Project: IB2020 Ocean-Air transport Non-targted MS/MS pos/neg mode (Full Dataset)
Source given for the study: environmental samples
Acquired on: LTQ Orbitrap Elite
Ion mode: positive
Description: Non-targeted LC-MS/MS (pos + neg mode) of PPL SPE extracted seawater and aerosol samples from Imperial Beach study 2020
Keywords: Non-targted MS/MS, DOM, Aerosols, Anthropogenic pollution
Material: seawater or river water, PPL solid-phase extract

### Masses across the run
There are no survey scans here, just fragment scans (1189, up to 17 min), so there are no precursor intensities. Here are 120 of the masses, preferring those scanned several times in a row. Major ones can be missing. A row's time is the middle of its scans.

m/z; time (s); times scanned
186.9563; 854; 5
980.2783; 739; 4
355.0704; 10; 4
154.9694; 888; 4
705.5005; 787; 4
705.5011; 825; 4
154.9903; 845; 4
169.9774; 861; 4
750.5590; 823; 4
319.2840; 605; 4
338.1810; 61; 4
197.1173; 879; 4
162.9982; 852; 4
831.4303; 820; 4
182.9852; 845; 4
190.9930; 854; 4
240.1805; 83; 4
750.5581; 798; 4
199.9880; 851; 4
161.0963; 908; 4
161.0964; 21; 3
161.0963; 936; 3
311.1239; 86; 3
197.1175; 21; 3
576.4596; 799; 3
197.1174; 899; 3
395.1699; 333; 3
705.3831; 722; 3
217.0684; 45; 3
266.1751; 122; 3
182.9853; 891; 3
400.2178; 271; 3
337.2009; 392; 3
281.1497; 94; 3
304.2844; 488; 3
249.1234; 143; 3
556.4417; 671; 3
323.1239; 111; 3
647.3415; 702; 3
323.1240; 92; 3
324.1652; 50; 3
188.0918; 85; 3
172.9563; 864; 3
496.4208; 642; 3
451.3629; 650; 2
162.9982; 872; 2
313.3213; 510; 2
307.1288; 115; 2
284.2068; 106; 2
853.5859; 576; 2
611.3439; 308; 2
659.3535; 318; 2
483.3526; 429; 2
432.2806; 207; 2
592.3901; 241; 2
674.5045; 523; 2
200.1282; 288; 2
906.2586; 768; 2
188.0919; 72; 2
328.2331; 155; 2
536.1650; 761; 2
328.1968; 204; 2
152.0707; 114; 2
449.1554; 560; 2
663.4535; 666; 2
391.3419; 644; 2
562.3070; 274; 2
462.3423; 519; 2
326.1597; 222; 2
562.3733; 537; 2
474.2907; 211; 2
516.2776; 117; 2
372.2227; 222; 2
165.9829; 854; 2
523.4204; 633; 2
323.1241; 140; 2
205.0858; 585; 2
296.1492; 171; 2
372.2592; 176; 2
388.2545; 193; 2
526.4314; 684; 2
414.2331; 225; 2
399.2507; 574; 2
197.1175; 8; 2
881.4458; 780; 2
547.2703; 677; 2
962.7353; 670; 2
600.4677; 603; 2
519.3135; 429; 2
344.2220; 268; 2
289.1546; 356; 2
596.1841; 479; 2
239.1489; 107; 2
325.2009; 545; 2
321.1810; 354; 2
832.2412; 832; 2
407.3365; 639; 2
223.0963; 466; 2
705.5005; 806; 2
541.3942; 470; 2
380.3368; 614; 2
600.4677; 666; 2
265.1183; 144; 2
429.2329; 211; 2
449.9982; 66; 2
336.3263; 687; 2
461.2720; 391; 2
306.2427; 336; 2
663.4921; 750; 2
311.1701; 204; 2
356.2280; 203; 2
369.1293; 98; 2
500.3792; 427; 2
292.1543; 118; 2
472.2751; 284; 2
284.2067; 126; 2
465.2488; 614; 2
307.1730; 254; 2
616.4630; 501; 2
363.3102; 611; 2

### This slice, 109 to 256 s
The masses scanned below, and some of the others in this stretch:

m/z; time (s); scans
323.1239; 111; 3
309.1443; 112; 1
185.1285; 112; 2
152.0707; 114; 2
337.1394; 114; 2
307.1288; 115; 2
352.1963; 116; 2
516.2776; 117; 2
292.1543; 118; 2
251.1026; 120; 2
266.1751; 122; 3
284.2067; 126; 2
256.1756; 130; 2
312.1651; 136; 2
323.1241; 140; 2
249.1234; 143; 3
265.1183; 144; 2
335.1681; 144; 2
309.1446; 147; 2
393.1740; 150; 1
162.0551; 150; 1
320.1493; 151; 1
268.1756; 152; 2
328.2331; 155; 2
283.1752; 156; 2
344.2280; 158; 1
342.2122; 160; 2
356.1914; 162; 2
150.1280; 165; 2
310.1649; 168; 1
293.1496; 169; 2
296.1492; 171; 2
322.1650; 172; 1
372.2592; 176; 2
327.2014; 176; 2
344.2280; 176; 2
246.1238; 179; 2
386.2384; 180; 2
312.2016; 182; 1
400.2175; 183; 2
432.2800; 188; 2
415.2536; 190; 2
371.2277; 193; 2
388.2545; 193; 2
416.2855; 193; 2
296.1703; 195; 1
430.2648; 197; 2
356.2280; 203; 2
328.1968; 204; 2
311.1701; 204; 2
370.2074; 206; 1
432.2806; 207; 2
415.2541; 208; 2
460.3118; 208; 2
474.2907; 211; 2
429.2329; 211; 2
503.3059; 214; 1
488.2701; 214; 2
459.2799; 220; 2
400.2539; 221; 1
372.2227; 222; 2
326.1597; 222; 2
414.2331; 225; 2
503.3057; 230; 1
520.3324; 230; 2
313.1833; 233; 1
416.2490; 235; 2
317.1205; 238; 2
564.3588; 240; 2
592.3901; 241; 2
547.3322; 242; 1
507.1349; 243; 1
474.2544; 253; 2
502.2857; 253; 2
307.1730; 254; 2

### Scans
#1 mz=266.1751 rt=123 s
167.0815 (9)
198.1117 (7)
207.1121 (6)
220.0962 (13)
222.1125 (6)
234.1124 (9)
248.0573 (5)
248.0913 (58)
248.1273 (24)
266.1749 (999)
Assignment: Best ion formula, uncertain: C15H24NO3+. This scan alone may not settle the call.

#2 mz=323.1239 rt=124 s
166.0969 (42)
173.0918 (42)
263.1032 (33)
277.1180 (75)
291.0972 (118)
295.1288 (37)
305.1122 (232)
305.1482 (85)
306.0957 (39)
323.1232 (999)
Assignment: Best ion formula, uncertain: C15H19N2O6+. (p = 0.53).
Fragment ions:
173.0918: C7H13N2O3+
277.1180: C14H17N2O4+ loss of CH2O2
291.0972: C14H15N2O5+ loss of CH4O
295.1288: C14H19N2O5+ loss of CO
305.1122: C15H17N2O5+ loss of H2O
306.0957: C15H16NO6+ loss of NH3
323.1232: precursor

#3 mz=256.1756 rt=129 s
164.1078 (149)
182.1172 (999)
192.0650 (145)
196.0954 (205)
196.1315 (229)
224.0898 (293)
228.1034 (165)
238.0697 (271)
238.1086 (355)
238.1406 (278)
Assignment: Best ion formula, uncertain: C10H26NO6+. This ion alone may not settle the call.

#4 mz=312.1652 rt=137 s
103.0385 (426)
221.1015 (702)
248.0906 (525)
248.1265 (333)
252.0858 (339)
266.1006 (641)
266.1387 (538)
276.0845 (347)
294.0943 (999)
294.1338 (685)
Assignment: Best ion formula, uncertain: C12H26NO8+. This scan alone may not settle the call.

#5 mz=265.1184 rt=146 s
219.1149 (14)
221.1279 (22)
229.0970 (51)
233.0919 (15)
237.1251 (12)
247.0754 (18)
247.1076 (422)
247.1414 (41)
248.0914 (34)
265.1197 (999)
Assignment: Mass differences fit H2O to 247.1076, 2 H2O to 229.0970. Tentative formulas, best first: C13H17N2O4+ 0.97. The first would be C13H16N2O4 as [M+H]+. Assuming C13H17N2O4+: assigned ions: 248.0914 C13H14NO4+, 247.1076 C13H15N2O3+, 229.0970 C13H13N2O2+, 221.1279 C12H17N2O2+.

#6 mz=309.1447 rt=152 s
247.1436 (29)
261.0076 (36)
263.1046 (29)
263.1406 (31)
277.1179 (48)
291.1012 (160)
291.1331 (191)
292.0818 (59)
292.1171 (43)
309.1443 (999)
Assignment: Composition C15H21N2O5+; not identified further. This scan alone may not settle the call.

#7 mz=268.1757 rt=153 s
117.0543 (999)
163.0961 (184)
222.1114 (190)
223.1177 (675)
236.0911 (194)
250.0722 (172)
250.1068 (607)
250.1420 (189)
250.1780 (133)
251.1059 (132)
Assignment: Composition C11H26NO6+; not identified further. This scan alone may not settle the call.

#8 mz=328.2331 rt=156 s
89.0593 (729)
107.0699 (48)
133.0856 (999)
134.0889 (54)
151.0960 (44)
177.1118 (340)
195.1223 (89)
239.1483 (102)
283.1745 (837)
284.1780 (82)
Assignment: Tentatively CCOCCOCCOCCOCCOCCOCCO (C14H30O7, [M+NH4]+). (p = 0.63). Class: Organooxygen compounds.
Fragment ions:
89.0593: C4H9O2+
107.0699: C4H11O3+
133.0856: C6H13O3+
151.0960: C6H15O4+
177.1118: C8H17O4+
195.1223: C8H19O5+
239.1483: C10H23O6+ loss of C4H11NO
283.1745: C12H27O7+ loss of C2H7N
Possible structures for C14H30O7 [M+NH4]+ (probability):
CCOCCOCCOCCOCCOCCOCCO: 63%
none of these: 37%

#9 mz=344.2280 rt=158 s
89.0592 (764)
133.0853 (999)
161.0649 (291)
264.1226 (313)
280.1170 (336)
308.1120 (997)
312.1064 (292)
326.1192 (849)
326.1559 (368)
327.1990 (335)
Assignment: Tentatively heptaethylene glycol, OCCOCCOCCOCCOCCOCCOCCO (C14H30O8, [M+NH4]+).

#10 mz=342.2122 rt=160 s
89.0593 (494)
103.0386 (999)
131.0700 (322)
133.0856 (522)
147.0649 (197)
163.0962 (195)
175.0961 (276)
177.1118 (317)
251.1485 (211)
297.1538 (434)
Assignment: Tentatively CCOC(=O)COCCOCCOCCOCCOCCO or a related isomer (C14H28O8, [M+NH4]+). (p = 0.51).
Fragment ions:
89.0593: C4H9O2+
103.0386: C4H7O3+
131.0700: C6H11O3+
133.0856: C6H13O3+
147.0649: C6H11O4+
163.0962: C7H15O4+
175.0961: C8H15O4+
177.1118: C8H17O4+
251.1485: C11H23O6+ loss of C3H9NO2
297.1538: C12H25O8+ loss of C2H7N
Possible structures for C14H28O8 [M+NH4]+ (probability):
CCOC(=O)COCCOCCOCCOCCOCCO: 42%
none of these: 58%

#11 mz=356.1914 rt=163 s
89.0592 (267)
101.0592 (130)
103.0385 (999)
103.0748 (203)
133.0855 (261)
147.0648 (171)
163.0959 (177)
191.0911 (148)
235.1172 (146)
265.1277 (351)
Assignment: Tentatively CCOC(=O)COCCOCCOCCOCCOCC(=O)O or a related isomer (C14H26O9, [M+NH4]+). (p = 0.51).
Fragment ions:
89.0592: C4H9O2+
101.0592: C5H9O2+
103.0385: C4H7O3+
103.0748: C5H11O2+
133.0855: C6H13O3+
147.0648: C6H11O4+
163.0959: C7H15O4+
191.0911: C8H15O5+
235.1172: C10H19O6+
265.1277: C11H21O7+ loss of C3H9NO2
Possible structures for C14H26O9 [M+NH4]+ (probability):
CCOC(=O)COCCOCCOCCOCCOCC(=O)O: 38%
none of these: 62%

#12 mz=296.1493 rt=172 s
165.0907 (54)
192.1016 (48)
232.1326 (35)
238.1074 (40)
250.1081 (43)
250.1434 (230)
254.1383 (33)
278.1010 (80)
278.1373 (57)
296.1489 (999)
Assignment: C15H22NO5+; most likely C15H21NO5 as [M+H]+. No structure assigned. (p = 0.87).
Fragment ions:
165.0907: C10H13O2+
192.1016: C11H14NO2+
232.1326: C14H18NO2+ loss of CH2O2 + H2O
238.1074: C12H16NO4+ loss of C3H6O
250.1434: C14H20NO3+ loss of CH2O2
254.1383: C13H20NO4+ loss of C2H2O
278.1373: C15H20NO4+ loss of H2O
296.1489: precursor

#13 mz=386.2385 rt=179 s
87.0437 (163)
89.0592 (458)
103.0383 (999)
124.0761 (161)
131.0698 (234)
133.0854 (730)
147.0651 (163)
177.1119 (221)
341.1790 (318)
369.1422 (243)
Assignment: C16H36NO9+; most likely C16H32O9 as [M+NH4]+. No structure assigned. (p = 0.90).
Fragment ions:
87.0437: C4H7O2+
89.0592: C4H9O2+
103.0383: C4H7O3+
131.0698: C6H11O3+
133.0854: C6H13O3+
147.0651: C6H11O4+
177.1119: C8H17O4+
341.1790: C14H29O9+ loss of C2H7N
Possible structures for C16H32O9 [M+NH4]+ (probability):
CCOC(=O)COCCOCCOCCOCCOCCOCCO: 14%
none of these: 86%

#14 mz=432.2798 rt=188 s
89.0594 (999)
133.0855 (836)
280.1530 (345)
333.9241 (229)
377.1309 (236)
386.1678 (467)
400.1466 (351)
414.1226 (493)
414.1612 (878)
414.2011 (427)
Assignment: Best ion formula, uncertain: C18H42NO10+. This scan alone may not settle the call.

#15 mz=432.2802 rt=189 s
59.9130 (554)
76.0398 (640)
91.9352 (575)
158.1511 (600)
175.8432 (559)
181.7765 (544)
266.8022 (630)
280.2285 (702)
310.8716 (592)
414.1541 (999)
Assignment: Composition C18H42NO10+; not identified further. This scan alone may not settle the call.

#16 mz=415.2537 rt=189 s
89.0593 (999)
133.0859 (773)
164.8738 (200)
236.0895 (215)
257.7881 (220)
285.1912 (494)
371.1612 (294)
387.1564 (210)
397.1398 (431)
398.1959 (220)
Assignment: [M+H]+ of C18H38O10, probably Nonaethylene glycol, OCCOCCOCCOCCOCCOCCOCCOCCOCCO.

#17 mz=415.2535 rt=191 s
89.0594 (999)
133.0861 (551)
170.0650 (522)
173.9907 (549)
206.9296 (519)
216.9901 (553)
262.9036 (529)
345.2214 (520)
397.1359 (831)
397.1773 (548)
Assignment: Tentatively Nonaethylene glycol, OCCOCCOCCOCCOCCOCCOCCOCCOCCO (C18H38O10, [M+H]+).

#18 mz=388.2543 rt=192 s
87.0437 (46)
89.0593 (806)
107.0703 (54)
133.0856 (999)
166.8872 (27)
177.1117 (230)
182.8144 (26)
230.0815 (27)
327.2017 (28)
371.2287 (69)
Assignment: [M+NH4]+ of C16H34O9: Octaethylene glycol, OCCOCCOCCOCCOCCOCCOCCOCCO. (p = 0.91). Class: Organooxygen compounds.
Fragment ions:
87.0437: C4H7O2+
89.0593: C4H9O2+ (*CCOCCO)
107.0703: C4H11O3+ (*OCCOCCO)
133.0856: C6H13O3+ (*CCOCCOCCO)
177.1117: C8H17O4+ (*CCOCCOCCOCCO)
Possible structures for C16H34O9 [M+NH4]+ (probability):
Octaethylene glycol, OCCOCCOCCOCCOCCOCCOCCOCCO: 91%
none of these: 9%

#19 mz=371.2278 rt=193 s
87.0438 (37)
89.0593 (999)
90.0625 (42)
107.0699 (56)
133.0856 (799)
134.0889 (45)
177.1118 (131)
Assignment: Elutes with scan 18, and together they fit one molecule, C16H34O9, as [M+NH4]+ there and [M+H]+ here. Tentatively Octaethylene glycol, OCCOCCOCCOCCOCCOCCOCCOCCO (C16H34O9, [M+H]+). (p = 0.57). Class: Organooxygen compounds.
Fragment ions:
89.0593: C4H9O2+
107.0699: C4H11O3+
133.0856: C6H13O3+
177.1118: C8H17O4+
Possible structures for C16H34O9 [M+H]+ (probability):
Octaethylene glycol, OCCOCCOCCOCCOCCOCCOCCOCCO: 57%
none of these: 43%

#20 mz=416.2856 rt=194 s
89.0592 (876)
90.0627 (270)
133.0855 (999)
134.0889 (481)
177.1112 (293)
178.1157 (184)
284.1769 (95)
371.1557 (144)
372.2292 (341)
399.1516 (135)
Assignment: C18H42NO9+; most likely C18H38O9 as [M+NH4]+. No structure assigned. (p = 0.77). Class: Organooxygen compounds.
Fragment ions:
89.0592: C4H9O2+
133.0855: C6H13O3+
177.1112: C8H17O4+
Possible structures for C18H38O9 [M+NH4]+ (probability):
3,6,9,12,15,18,21,24-octaoxahexacosan-1-ol, CCOCCOCCOCCOCCOCCOCCOCCOCCO: 48%
OCCOCCOCCOCCCCOCCOCCOCCOCCO: 6%
none of these: 46%

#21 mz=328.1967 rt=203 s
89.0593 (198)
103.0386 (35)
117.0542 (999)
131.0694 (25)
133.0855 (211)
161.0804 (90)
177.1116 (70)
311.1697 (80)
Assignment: [M+NH4]+ of C13H26O8, probably COC(=O)COCCOCCOCCOCCOCCO. (p = 0.73). Class: Carboxylic acids and derivatives.
Fragment ions:
89.0593: C4H9O2+ (*CCOCCO)
117.0542: C5H9O3+
133.0855: C6H13O3+ (*CCOCCOCCO)
161.0804: C7H13O4+
177.1116: C8H17O4+ (*CCOCCOCCOCCO)
311.1697: C13H27O8+ loss of NH3
Possible structures for C13H26O8 [M+NH4]+ (probability):
COC(=O)COCCOCCOCCOCCOCCO: 73%
none of these: 27%

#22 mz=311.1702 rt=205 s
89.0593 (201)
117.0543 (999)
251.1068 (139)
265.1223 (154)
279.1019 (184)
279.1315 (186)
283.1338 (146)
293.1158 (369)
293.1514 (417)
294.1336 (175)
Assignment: Appears at about the same time as scan 21, and together they fit one molecule, C13H26O8, as [M+NH4]+ there and [M+H]+ here. So this ion is probably C13H27O8+.

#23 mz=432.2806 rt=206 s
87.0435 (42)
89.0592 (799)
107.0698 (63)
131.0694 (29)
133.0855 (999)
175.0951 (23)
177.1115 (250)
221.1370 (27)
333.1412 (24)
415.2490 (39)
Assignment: [M+NH4]+ of C18H38O10, probably Nonaethylene glycol, OCCOCCOCCOCCOCCOCCOCCOCCOCCO. (p = 0.87).
Fragment ions:
87.0435: C4H7O2+
89.0592: C4H9O2+ (*CCOCCO)
107.0698: C4H11O3+ (*OCCOCCO)
133.0855: C6H13O3+ (*CCOCCOCCO)
177.1115: C8H17O4+ (*CCOCCOCCOCCO)
Possible structures for C18H38O10 [M+NH4]+ (probability):
Nonaethylene glycol, OCCOCCOCCOCCOCCOCCOCCOCCOCCO: 87%
none of these: 13%

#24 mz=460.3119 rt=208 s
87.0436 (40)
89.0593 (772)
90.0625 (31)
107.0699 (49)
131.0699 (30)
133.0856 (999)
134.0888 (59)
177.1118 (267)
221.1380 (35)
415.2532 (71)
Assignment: Tentatively PEG-10EO, CCOCCOCCOCCOCCOCCOCCOCCOCCOCCO (C20H42O10, [M+NH4]+). (p = 0.55). Class: Organooxygen compounds.
Fragment ions:
87.0436: C4H7O2+
89.0593: C4H9O2+
107.0699: C4H11O3+
133.0856: C6H13O3+
177.1118: C8H17O4+
415.2532: C18H39O10+ loss of C2H7N
Possible structures for C20H42O10 [M+NH4]+ (probability):
PEG-10EO, CCOCCOCCOCCOCCOCCOCCOCCOCCOCCO: 55%
none of these: 45%

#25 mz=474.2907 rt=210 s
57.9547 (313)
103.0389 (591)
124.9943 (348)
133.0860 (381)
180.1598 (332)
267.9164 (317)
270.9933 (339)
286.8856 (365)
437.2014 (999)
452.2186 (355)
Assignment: Composition C20H44NO11+; not identified further. This scan alone may not settle the call.

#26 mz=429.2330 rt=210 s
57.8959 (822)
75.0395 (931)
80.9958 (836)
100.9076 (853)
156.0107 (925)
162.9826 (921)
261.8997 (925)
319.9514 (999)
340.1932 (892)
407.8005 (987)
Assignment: Best ion formula, uncertain: C18H37O11+. This scan alone may not settle the call.

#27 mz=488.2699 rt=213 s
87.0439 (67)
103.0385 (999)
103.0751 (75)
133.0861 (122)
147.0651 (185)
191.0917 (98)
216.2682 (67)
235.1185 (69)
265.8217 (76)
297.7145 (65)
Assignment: Best ion formula, uncertain: C20H42NO12+. (p = 0.51).
Fragment ions:
87.0439: C4H7O2+
103.0385: C4H7O3+
103.0751: C5H11O2+
133.0861: C6H13O3+
147.0651: C6H11O4+
191.0917: C8H15O5+

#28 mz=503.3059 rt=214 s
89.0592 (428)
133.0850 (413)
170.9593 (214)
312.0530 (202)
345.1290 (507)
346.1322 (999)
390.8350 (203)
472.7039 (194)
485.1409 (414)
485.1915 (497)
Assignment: Composition C22H47O12+; not identified further.

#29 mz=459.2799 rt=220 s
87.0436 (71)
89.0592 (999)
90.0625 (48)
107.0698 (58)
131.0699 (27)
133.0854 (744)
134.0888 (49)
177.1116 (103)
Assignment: [M+H]+ of C20H42O11, probably decaethylene glycol, OCCOCCOCCOCCOCCOCCOCCOCCOCCOCCO. (p = 0.72). Class: Organooxygen compounds.
Fragment ions:
87.0436: C4H7O2+
89.0592: C4H9O2+ (*CCOCCO)
107.0698: C4H11O3+ (*OCCOCCO)
133.0854: C6H13O3+ (*CCOCCOCCO)
177.1116: C8H17O4+ (*CCOCCOCCOCCO)
Possible structures for C20H42O11 [M+H]+ (probability):
decaethylene glycol, OCCOCCOCCOCCOCCOCCOCCOCCOCCOCCO: 72%
none of these: 28%

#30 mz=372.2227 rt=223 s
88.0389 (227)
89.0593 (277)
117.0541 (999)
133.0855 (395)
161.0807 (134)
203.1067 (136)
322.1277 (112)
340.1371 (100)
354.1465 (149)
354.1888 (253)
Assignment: Low-mass fragments fit 161.0807 C7H13O4+, 133.0855 C6H13O3+, 117.0541 C5H9O3+, 89.0593 C4H9O2+, 88.0389 C3H6NO2+. Tentative formulas, best first: C15H34NO9+ 0.44.

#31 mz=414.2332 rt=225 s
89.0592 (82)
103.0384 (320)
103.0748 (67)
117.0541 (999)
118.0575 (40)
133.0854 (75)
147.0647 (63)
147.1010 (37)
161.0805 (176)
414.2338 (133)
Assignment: C17H36NO10+; most likely C17H32O10 as [M+NH4]+. No structure assigned. (p = 0.95). Class: Carboxylic acids and derivatives.
Fragment ions:
89.0592: C4H9O2+
103.0384: C4H7O3+
103.0748: C5H11O2+
117.0541: C5H9O3+
133.0854: C6H13O3+
147.0647: C6H11O4+
161.0805: C7H13O4+
414.2338: precursor
Possible structures for C17H32O10 [M+NH4]+ (probability):
COC(=O)CCOCCOCCOCCOCCOCCOCC(=O)OC: 19%
COC(=O)CCOCCOCCOCCOCCOCCOCCC(=O)O: 9%
CCOC(=O)COCCOCCOCCOCCOCCOCC(=O)OC (in silico): 8%
none of these: 64%

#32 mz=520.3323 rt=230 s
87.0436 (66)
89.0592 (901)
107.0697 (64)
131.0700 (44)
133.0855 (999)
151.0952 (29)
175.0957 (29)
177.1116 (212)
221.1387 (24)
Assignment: Putatively undecaethylene glycol (C22H46O12, [M+NH4]+): OCCOCCOCCOCCOCCOCCOCCOCCOCCOCCOCCO Regioisomers cannot be ruled out by MS2.
Fragment ions:
87.0436: C4H7O2+
89.0592: C4H9O2+ (*CCOCCO)
131.0700: C6H11O3+
133.0855: C6H13O3+ (*CCOCCOCCO)
175.0957: C8H15O4+
177.1116: C8H17O4+ (*CCOCCOCCOCCO)

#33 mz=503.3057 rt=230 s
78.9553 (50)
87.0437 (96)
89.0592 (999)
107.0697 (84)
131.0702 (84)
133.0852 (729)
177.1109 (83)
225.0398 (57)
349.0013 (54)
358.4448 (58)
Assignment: Appears at about the same time as scan 32, and together they fit one molecule, C22H46O12, as [M+NH4]+ there and [M+H]+ here. [M+H]+ of C22H46O12: undecaethylene glycol, OCCOCCOCCOCCOCCOCCOCCOCCOCCOCCOCCO. (p = 0.92).
Fragment ions:
87.0437: C4H7O2+
89.0592: C4H9O2+ (*CCOCCO)
107.0697: C4H11O3+ (*OCCOCCO)
131.0702: C6H11O3+
133.0852: C6H13O3+ (*CCOCCOCCO)
177.1109: C8H17O4+ (*CCOCCOCCOCCO)
Possible structures for C22H46O12 [M+H]+ (probability):
undecaethylene glycol, OCCOCCOCCOCCOCCOCCOCCOCCOCCOCCOCCO: 92%
none of these: 8%

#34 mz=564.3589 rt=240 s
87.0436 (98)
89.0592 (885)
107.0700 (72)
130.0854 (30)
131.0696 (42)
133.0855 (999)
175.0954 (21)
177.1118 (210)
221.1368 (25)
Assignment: Level 3: C24H50O13 | [M+NH4]+ | dodecaethylene glycol or isomer | OCCOCCOCCOCCOCCOCCOCCOCCOCCOCCOCCOCCO.
Fragment ions:
87.0436: C4H7O2+
89.0592: C4H9O2+
131.0696: C6H11O3+
133.0855: C6H13O3+
175.0954: C8H15O4+
177.1118: C8H17O4+
221.1368: C10H21O5+

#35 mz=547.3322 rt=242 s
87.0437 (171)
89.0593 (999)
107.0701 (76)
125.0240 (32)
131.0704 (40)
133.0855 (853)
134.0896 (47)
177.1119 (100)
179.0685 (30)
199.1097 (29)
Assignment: Comes out with scan 34, and the two masses fit one molecule, C24H50O13, as [M+NH4]+ there and [M+H]+ here. [M+H]+ of C24H50O13, probably dodecaethylene glycol, OCCOCCOCCOCCOCCOCCOCCOCCOCCOCCOCCOCCO. (p = 0.83). Class: Organooxygen compounds.
Fragment ions:
87.0437: C4H7O2+
89.0593: C4H9O2+ (*CCOCCO)
107.0701: C4H11O3+ (*OCCOCCO)
133.0855: C6H13O3+ (*CCOCCOCCO)
177.1119: C8H17O4+ (*CCOCCOCCOCCO)
Possible structures for C24H50O13 [M+H]+ (probability):
dodecaethylene glycol, OCCOCCOCCOCCOCCOCCOCCOCCOCCOCCOCCOCCO: 83%
none of these: 17%

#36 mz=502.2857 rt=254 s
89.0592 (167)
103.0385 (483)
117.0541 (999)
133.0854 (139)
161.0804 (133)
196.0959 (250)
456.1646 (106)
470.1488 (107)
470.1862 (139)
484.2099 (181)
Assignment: Composition C21H44NO12+; not identified further. (p = 0.96).
Fragment ions:
89.0592: C4H9O2+
103.0385: C4H7O3+
117.0541: C5H9O3+
133.0854: C6H13O3+
161.0804: C7H13O4+
196.0959: C10H14NO3+

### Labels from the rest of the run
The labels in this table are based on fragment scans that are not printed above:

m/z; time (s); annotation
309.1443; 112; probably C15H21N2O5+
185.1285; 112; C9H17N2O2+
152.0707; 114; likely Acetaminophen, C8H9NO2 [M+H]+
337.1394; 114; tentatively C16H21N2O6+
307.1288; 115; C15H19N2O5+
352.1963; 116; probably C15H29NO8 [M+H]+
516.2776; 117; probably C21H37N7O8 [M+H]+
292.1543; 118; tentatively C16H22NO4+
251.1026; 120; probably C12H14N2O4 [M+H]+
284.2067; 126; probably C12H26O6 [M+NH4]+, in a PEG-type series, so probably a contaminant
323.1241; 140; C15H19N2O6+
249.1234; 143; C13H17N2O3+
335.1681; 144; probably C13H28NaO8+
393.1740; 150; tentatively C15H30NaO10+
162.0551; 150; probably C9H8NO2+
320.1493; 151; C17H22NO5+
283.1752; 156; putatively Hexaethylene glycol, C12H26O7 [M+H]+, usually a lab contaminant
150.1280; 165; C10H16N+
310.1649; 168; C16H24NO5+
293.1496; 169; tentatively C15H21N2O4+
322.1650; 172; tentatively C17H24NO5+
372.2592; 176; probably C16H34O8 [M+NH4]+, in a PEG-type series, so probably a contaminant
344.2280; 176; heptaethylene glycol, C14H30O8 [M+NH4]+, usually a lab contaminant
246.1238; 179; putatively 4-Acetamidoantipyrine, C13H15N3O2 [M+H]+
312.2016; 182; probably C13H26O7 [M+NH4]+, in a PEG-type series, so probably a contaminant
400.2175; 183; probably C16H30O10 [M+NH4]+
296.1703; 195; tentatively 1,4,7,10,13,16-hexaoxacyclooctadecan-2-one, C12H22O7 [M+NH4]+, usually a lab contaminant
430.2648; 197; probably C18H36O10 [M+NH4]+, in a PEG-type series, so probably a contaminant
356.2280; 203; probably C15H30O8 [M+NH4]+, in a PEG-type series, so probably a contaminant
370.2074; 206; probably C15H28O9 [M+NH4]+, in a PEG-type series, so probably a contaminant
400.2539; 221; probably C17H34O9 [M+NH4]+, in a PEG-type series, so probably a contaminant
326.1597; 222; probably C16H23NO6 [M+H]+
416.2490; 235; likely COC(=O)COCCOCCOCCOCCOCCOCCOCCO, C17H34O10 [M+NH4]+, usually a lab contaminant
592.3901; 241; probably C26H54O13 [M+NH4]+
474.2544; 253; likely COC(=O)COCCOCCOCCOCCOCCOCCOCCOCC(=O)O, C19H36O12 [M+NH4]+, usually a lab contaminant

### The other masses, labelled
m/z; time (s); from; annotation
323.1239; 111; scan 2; tentatively C15H19N2O6+
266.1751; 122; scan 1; tentatively C15H24NO3+
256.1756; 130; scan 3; tentatively C10H26NO6+, in a PEG-type series, so probably a contaminant
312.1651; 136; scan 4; tentatively C12H26NO8+
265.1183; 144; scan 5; no label
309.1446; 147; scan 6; probably C15H21N2O5+
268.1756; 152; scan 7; probably C11H26NO6+, in a PEG-type series, so probably a contaminant
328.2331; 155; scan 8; tentatively CCOCCOCCOCCOCCOCCOCCO, C14H30O7 [M+NH4]+, usually a lab contaminant
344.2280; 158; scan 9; tentatively heptaethylene glycol, C14H30O8 [M+NH4]+, usually a lab contaminant
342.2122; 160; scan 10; tentatively CCOC(=O)COCCOCCOCCOCCOCCO or an isomer, C14H28O8 [M+NH4]+, usually a lab contaminant
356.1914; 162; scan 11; tentatively CCOC(=O)COCCOCCOCCOCCOCC(=O)O or an isomer, C14H26O9 [M+NH4]+, usually a lab contaminant
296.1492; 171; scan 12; probably C15H21NO5 [M+H]+
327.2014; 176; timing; probably [M+H]+ of the molecule that gives 344.2280 (heptaethylene glycol), usually a lab contaminant
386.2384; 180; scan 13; probably C16H32O9 [M+NH4]+, in a PEG-type series, so probably a contaminant
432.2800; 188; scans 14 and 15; tentatively C18H42NO10+, in a PEG-type series, so probably a contaminant
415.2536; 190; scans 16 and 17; likely Nonaethylene glycol, C18H38O10 [M+H]+, usually a lab contaminant
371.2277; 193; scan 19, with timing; probably [M+H]+ of the molecule that gives 388.2545 (Octaethylene glycol), usually a lab contaminant
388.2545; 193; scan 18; Octaethylene glycol, C16H34O9 [M+NH4]+, usually a lab contaminant
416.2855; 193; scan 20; probably C18H38O9 [M+NH4]+, in a PEG-type series, so probably a contaminant
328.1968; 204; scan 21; likely COC(=O)COCCOCCOCCOCCOCCO, C13H26O8 [M+NH4]+, usually a lab contaminant
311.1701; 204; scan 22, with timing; probably [M+H]+ of the molecule that gives 328.1968 (likely COC(=O)COCCOCCOCCOCCOCCO), usually a lab contaminant
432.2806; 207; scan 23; likely Nonaethylene glycol, C18H38O10 [M+NH4]+, usually a lab contaminant
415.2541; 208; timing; probably [M+H]+ of the molecule that gives 432.2806 (likely Nonaethylene glycol), usually a lab contaminant
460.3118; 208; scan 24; tentatively PEG-10EO, C20H42O10 [M+NH4]+, usually a lab contaminant
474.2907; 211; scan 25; probably C20H44NO11+, in a PEG-type series, so probably a contaminant
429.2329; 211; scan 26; tentatively C18H37O11+
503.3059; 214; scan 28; probably C22H47O12+, in a PEG-type series, so probably a contaminant
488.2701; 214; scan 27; tentatively C20H42NO12+
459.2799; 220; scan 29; likely decaethylene glycol, C20H42O11 [M+H]+, usually a lab contaminant
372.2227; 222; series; probably a PEG-type polymer or detergent, in a series 44.026 Da apart in neutral mass
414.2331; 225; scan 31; probably C17H32O10 [M+NH4]+, in a PEG-type series, so probably a contaminant
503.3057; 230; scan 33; undecaethylene glycol, C22H46O12 [M+H]+, usually a lab contaminant
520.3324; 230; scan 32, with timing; probably [M+NH4]+ of the molecule that gives 503.3057 (undecaethylene glycol), usually a lab contaminant
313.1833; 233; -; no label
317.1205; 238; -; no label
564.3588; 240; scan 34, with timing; probably [M+NH4]+ of the molecule that gives 547.3322 (likely dodecaethylene glycol), usually a lab contaminant
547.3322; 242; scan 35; likely dodecaethylene glycol, C24H50O13 [M+H]+, usually a lab contaminant
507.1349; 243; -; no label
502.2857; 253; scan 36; C21H44NO12+, in a PEG-type series, so probably a contaminant
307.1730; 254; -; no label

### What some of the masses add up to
- At 176 s, 2 masses probably come from one molecule, heptaethylene glycol (C14H30O8), usually a lab contaminant: 344.2280 [M+NH4]+ and 327.2014 [M+H]+.
- At 193 s, 2 masses probably come from one molecule, Octaethylene glycol (C16H34O9), usually a lab contaminant: 388.2545 [M+NH4]+ and 371.2277 [M+H]+.
- At 204 s, 2 masses probably come from one molecule, likely COC(=O)COCCOCCOCCOCCOCCO (C13H26O8), usually a lab contaminant: 328.1968 [M+NH4]+ and 311.1701 [M+H]+.
- At 207 s, 2 masses probably come from one molecule, likely Nonaethylene glycol (C18H38O10), usually a lab contaminant: 432.2806 [M+NH4]+ and 415.2541 [M+H]+.
- At 230 s, 2 masses probably come from one molecule, undecaethylene glycol (C22H46O12), usually a lab contaminant: 503.3057 [M+H]+ and 520.3324 [M+NH4]+.
- At 242 s, 2 masses probably come from one molecule, likely dodecaethylene glycol (C24H50O13), usually a lab contaminant: 547.3322 [M+H]+ and 564.3588 [M+NH4]+.